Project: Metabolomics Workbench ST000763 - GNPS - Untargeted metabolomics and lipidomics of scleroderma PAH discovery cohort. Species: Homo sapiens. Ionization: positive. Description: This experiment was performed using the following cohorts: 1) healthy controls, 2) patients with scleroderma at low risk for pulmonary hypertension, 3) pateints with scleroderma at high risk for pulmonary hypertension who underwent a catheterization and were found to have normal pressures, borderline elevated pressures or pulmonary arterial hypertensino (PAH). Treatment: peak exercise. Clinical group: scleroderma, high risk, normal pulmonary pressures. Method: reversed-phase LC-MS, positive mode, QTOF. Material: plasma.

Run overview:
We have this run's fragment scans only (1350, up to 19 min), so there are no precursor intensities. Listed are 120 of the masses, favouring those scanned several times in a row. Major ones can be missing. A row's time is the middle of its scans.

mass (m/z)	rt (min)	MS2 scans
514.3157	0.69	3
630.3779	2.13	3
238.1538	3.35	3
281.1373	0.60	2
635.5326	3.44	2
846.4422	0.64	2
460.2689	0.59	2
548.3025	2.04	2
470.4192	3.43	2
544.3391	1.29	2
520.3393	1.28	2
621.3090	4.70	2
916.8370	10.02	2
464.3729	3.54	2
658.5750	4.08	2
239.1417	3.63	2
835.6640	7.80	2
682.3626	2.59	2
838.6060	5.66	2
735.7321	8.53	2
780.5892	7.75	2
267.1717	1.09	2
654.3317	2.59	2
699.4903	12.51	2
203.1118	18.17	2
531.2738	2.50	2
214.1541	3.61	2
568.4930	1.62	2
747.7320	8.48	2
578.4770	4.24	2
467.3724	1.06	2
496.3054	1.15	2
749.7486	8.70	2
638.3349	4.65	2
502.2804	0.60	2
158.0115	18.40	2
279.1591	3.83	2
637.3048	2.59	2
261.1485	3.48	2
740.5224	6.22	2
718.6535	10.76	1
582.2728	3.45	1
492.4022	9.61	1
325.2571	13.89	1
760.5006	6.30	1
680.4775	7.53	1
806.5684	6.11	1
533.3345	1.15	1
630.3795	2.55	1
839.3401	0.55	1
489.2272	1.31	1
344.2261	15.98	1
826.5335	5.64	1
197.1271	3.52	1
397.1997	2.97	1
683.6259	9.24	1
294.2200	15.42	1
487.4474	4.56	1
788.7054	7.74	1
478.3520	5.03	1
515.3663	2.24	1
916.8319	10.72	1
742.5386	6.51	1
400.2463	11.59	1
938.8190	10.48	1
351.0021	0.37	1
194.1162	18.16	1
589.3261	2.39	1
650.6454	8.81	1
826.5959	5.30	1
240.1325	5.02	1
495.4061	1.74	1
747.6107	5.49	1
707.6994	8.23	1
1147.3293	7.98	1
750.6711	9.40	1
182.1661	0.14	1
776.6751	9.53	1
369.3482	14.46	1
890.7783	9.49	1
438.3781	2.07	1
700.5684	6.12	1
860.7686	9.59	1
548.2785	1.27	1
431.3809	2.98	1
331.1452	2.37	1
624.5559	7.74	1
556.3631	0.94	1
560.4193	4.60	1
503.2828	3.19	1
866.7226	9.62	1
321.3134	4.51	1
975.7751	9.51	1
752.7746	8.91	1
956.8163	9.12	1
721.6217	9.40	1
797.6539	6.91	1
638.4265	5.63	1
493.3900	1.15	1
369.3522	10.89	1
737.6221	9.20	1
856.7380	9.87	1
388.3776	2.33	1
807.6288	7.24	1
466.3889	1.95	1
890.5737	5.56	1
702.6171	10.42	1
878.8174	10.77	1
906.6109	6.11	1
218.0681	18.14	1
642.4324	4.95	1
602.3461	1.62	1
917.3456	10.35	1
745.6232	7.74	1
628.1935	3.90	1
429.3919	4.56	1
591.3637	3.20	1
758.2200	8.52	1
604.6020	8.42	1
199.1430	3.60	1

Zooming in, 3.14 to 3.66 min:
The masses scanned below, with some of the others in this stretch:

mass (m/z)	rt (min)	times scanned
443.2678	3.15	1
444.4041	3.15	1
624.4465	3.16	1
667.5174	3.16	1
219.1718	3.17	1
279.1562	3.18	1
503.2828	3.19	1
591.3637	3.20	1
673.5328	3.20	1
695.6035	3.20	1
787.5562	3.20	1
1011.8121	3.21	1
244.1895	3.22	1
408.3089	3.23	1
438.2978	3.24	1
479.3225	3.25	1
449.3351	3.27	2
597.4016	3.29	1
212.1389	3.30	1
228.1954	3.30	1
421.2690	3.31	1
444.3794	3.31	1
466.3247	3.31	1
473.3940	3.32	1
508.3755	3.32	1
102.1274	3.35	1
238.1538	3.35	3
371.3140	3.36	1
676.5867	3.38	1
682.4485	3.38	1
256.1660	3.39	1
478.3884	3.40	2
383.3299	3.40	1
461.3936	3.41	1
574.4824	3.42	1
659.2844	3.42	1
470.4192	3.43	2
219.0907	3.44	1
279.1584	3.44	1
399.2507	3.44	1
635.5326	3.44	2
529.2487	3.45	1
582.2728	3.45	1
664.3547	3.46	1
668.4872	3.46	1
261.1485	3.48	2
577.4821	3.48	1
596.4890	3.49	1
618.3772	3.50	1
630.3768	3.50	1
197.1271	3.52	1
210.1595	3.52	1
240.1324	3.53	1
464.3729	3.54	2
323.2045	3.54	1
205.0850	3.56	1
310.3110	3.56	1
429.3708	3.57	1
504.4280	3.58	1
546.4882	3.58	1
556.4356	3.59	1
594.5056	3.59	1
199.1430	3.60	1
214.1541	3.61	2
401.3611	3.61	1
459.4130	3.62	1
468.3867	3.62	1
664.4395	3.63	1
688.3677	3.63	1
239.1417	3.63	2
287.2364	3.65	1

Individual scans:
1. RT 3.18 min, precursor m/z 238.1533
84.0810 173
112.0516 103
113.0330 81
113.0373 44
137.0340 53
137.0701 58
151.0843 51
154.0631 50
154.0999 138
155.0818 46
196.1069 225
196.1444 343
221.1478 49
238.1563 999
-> Mass differences fit C3H6 to 196.1069. Small ions: 84.0810 C5H10N+.

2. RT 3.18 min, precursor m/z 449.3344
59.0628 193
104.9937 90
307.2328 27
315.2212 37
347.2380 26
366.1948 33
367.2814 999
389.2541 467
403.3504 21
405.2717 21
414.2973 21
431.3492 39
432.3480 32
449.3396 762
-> Best ion formula, uncertain: C26H45N2O4+. Another ion of the same compound would help confirm this.
Peak formulas, by exact mass:
  449.3396 C26H45N2O4+ precursor
  389.2541 C23H35NO4+•
  367.2814 C22H39O4+ (loss of C4H6N2)

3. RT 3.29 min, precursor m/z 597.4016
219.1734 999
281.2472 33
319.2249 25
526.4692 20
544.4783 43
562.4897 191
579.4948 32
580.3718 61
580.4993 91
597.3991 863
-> Ranked ion formulas (unconfirmed): C34H53N4O5+ 0.15.

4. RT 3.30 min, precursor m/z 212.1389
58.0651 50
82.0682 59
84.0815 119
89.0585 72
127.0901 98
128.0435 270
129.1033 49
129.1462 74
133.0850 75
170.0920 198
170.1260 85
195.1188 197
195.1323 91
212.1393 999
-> Mass differences fit C3H6 to 170.0920. Small ions: 89.0585 C4H9O2+, 84.0815 C5H10N+, 58.0651 C3H8N+.

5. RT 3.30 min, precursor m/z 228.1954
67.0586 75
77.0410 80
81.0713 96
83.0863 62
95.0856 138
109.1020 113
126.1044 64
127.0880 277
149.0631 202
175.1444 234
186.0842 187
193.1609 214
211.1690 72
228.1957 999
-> Ion formula C13H26NO2+; adduct and structure open. This scan alone may not settle the call.

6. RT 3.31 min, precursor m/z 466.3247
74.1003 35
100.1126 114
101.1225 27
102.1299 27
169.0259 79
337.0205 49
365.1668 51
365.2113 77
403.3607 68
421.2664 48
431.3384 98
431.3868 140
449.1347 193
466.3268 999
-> Mass differences fit C2H7N to 421.2664. Small ions: 100.1126 C6H14N+.

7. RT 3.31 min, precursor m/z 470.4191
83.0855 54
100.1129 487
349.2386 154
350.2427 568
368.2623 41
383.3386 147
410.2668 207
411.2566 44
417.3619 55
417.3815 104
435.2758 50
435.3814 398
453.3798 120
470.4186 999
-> Best ion formula, uncertain: C28H56NO4+.
Peak formulas, by exact mass:
  470.4186 C28H56NO4+ precursor
  435.3814 C28H51O3+ (loss of H2O + NH3)
  100.1129 C6H14N+
  83.0855 C6H11+

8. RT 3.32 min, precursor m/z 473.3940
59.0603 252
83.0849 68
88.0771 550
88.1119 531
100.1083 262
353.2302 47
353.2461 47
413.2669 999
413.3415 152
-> Small ions: 88.1119 C5H14N+, 83.0849 C6H11+, 59.0603 C2H7N2+.

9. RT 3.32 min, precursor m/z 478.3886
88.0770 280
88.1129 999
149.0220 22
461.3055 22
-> Ion formula C29H52NO4+; adduct and structure open. This scan alone may not settle the call.
Peak formulas, by exact mass:
  88.1129 C5H14N+

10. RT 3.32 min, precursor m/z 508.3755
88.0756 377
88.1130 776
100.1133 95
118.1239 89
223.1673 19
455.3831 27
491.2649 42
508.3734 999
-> Best ion formula, uncertain: C28H55KNO4+. Another ion of the same compound would help confirm this.
Peak formulas, by exact mass:
  508.3734 C28H55KNO4+ precursor
  88.1130 C5H14N+
  88.0756 C4H10NO+

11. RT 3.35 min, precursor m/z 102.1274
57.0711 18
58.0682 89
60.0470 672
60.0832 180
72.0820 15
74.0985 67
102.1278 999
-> Best ion formula, uncertain: C6H16N+.

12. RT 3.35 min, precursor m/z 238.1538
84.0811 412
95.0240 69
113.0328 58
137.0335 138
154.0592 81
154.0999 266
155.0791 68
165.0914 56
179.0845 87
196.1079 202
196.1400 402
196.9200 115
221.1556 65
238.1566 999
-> Mass differences fit C3H6 to 196.1079. Small ions: 95.0240 C4H3N2O+, 84.0811 C5H10N+.

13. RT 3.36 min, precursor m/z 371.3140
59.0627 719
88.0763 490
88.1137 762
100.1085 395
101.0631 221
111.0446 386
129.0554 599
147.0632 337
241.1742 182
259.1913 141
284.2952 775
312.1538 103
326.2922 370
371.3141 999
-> Ion formula C22H43O4+; adduct and structure open.

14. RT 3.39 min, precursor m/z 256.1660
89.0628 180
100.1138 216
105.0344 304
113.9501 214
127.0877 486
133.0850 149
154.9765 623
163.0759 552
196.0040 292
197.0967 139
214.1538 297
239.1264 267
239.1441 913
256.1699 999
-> Unassigned.

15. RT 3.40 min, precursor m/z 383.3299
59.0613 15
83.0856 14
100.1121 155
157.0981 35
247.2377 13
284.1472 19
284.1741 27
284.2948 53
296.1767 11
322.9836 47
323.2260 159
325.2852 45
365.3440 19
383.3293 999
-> Small ions: 100.1121 C6H14N+, 83.0856 C6H11+, 59.0613 C2H7N2+.

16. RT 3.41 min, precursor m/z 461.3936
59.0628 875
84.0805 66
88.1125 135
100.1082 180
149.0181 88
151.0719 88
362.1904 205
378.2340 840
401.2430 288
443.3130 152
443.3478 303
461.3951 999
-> Best ion formula, uncertain: C25H53N2O5+. Another ion of the same compound would help confirm this.

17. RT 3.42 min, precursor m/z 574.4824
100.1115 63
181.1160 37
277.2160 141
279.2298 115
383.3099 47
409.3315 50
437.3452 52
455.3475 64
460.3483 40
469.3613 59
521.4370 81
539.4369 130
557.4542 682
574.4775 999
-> Mass differences fit NH3 to 557.4542. Small ions: 100.1115 C6H14N+.

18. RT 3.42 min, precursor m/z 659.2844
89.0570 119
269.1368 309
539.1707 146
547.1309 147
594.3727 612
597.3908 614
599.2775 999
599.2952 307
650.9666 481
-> Best ion formula, uncertain: C33H50NaO8P2+. Another ion of the same compound would help confirm this.

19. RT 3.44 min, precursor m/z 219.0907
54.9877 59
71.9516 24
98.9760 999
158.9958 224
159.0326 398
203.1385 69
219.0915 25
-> Likely metal adduct ion.

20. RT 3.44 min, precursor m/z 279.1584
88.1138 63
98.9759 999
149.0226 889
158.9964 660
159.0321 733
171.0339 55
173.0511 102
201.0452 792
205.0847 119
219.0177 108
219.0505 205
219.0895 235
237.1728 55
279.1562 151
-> Best ion formula, uncertain: C16H23O4+. May be an in-source fragment. Much of the strong signal is not assigned to this ion.

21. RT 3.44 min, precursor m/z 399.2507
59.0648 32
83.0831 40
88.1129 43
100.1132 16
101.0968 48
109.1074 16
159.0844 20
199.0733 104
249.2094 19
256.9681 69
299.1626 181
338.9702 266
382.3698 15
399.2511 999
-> Best ion formula, uncertain: C18H40O7P+.

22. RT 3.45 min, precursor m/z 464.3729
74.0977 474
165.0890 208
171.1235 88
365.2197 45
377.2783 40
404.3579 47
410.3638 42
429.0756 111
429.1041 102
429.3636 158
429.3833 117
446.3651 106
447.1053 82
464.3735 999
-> Best ion formula, uncertain: C28H50NO4+. This scan alone may not settle the call.

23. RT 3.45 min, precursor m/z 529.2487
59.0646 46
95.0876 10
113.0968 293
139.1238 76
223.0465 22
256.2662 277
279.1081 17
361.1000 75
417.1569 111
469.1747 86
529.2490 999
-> Best ion formula, uncertain: C32H37N2O3S+. This scan alone may not settle the call.

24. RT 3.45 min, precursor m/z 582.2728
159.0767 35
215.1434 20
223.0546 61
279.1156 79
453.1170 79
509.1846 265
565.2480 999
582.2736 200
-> Best ion formula, uncertain: C29H46NO7P2+.
Peak formulas, by exact mass:
  582.2736 C29H46NO7P2+ precursor
  565.2480 C29H43O7P2+ (loss of NH3)
  509.1846 C25H35O7P2+ (loss of C4H11N)

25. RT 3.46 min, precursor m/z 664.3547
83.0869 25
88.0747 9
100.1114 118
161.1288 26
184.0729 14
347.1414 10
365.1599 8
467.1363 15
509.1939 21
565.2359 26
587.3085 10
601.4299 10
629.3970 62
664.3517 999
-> Small ions: 100.1114 C6H14N+, 88.0747 C4H10NO+.

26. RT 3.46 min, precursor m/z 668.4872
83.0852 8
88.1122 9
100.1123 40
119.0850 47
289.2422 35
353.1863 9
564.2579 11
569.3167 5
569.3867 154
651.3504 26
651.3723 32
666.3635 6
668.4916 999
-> Small ions: 119.0850 C9H11+, 100.1123 C6H14N+, 88.1122 C5H14N+, 83.0852 C6H11+.

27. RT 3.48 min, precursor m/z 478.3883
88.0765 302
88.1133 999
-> Ion formula C29H52NO4+; adduct and structure open. This scan alone may not settle the call.

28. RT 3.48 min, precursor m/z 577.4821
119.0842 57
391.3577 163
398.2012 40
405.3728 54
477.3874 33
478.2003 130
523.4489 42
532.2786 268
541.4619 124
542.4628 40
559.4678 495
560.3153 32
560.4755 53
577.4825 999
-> Best ion formula, uncertain: C36H65O5+. This scan alone may not settle the call.
Peak formulas, by exact mass:
  577.4825 C36H65O5+ precursor
  560.4755 C36H64O4+•
  559.4678 C36H63O4+ (loss of H2O)
  541.4619 C36H61O3+ (loss of 2 H2O)
  523.4489 C36H59O2+ (loss of 3 H2O)
  405.3728 C27H49O2+
  391.3577 C26H47O2+

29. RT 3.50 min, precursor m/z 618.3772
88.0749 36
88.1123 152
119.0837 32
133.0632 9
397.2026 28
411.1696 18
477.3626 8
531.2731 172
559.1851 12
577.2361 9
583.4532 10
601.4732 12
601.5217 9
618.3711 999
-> Small ions: 88.1123 C5H14N+, 88.0749 C4H10NO+.

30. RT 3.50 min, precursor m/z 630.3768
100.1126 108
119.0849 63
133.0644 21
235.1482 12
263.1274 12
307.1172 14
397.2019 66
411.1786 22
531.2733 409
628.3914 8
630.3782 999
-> Small ions: 119.0849 C9H11+, 100.1126 C6H14N+. Ranked ion formulas (unconfirmed): C32H57NO9P+ 0.22; C39H52NO6+ 0.12.

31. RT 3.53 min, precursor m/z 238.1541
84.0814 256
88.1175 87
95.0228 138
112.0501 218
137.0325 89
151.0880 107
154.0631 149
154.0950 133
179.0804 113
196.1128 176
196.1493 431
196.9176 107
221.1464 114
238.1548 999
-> Best ion formula, uncertain: C12H20N3O2+. This scan alone may not settle the call.

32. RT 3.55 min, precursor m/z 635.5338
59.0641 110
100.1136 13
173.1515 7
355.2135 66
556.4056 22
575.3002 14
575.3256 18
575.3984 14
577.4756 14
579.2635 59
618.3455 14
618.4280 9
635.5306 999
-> Best ion formula, uncertain: C38H71N2O5+. Another ion of the same compound would help confirm this.

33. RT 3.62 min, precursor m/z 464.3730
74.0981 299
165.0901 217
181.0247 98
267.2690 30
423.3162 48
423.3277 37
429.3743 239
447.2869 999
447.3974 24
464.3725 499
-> Best ion formula, uncertain: C28H50NO4+. This scan alone may not settle the call. Much of the strong signal is not assigned to this ion.

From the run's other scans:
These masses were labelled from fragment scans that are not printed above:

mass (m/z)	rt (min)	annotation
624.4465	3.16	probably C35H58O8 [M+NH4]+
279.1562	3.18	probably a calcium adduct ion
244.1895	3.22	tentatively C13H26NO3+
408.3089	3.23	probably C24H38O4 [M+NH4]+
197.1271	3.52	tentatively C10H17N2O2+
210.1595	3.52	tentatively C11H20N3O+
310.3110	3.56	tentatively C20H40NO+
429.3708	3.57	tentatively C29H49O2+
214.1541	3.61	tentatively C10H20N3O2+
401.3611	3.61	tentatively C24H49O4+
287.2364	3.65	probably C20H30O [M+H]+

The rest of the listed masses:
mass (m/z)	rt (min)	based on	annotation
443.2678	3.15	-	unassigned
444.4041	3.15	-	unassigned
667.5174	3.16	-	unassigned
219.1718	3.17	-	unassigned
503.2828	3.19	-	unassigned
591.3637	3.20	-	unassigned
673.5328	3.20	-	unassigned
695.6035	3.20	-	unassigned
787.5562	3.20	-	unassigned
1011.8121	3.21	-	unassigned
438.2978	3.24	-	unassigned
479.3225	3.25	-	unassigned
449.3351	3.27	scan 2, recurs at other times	tentatively C26H45N2O4+ (perhaps background, or a peak's tail)
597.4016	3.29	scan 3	unassigned
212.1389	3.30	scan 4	unassigned
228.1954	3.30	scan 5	probably C13H26NO2+
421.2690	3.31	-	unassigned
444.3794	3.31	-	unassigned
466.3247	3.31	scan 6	unassigned
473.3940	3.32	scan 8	unassigned
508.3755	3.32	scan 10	tentatively C28H55KNO4+
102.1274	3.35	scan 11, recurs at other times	tentatively C6H16N+ (perhaps background, or a peak's tail)
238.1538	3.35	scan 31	tentatively C12H20N3O2+
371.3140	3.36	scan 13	probably C22H43O4+
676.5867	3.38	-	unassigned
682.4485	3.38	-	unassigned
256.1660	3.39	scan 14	unassigned
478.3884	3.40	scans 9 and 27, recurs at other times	probably C29H52NO4+ (perhaps background, or a peak's tail)
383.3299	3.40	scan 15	unassigned
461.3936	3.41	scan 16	tentatively C25H53N2O5+
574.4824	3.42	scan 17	unassigned
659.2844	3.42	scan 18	tentatively C33H50NaO8P2+
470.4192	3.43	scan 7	tentatively C28H56NO4+
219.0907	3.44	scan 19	probably a metal adduct ion
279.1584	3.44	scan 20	tentatively C16H23O4+ (the spectrum may be mixed)
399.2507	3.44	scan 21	tentatively C18H40O7P+
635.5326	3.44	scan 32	tentatively C38H71N2O5+
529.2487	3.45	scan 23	tentatively C32H37N2O3S+
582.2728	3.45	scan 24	tentatively C29H46NO7P2+
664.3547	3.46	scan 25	unassigned
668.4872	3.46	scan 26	unassigned
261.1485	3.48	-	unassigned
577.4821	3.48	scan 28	tentatively C36H65O5+
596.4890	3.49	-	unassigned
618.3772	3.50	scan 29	unassigned
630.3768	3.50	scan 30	unassigned
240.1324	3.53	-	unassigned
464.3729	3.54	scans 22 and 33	tentatively C28H50NO4+
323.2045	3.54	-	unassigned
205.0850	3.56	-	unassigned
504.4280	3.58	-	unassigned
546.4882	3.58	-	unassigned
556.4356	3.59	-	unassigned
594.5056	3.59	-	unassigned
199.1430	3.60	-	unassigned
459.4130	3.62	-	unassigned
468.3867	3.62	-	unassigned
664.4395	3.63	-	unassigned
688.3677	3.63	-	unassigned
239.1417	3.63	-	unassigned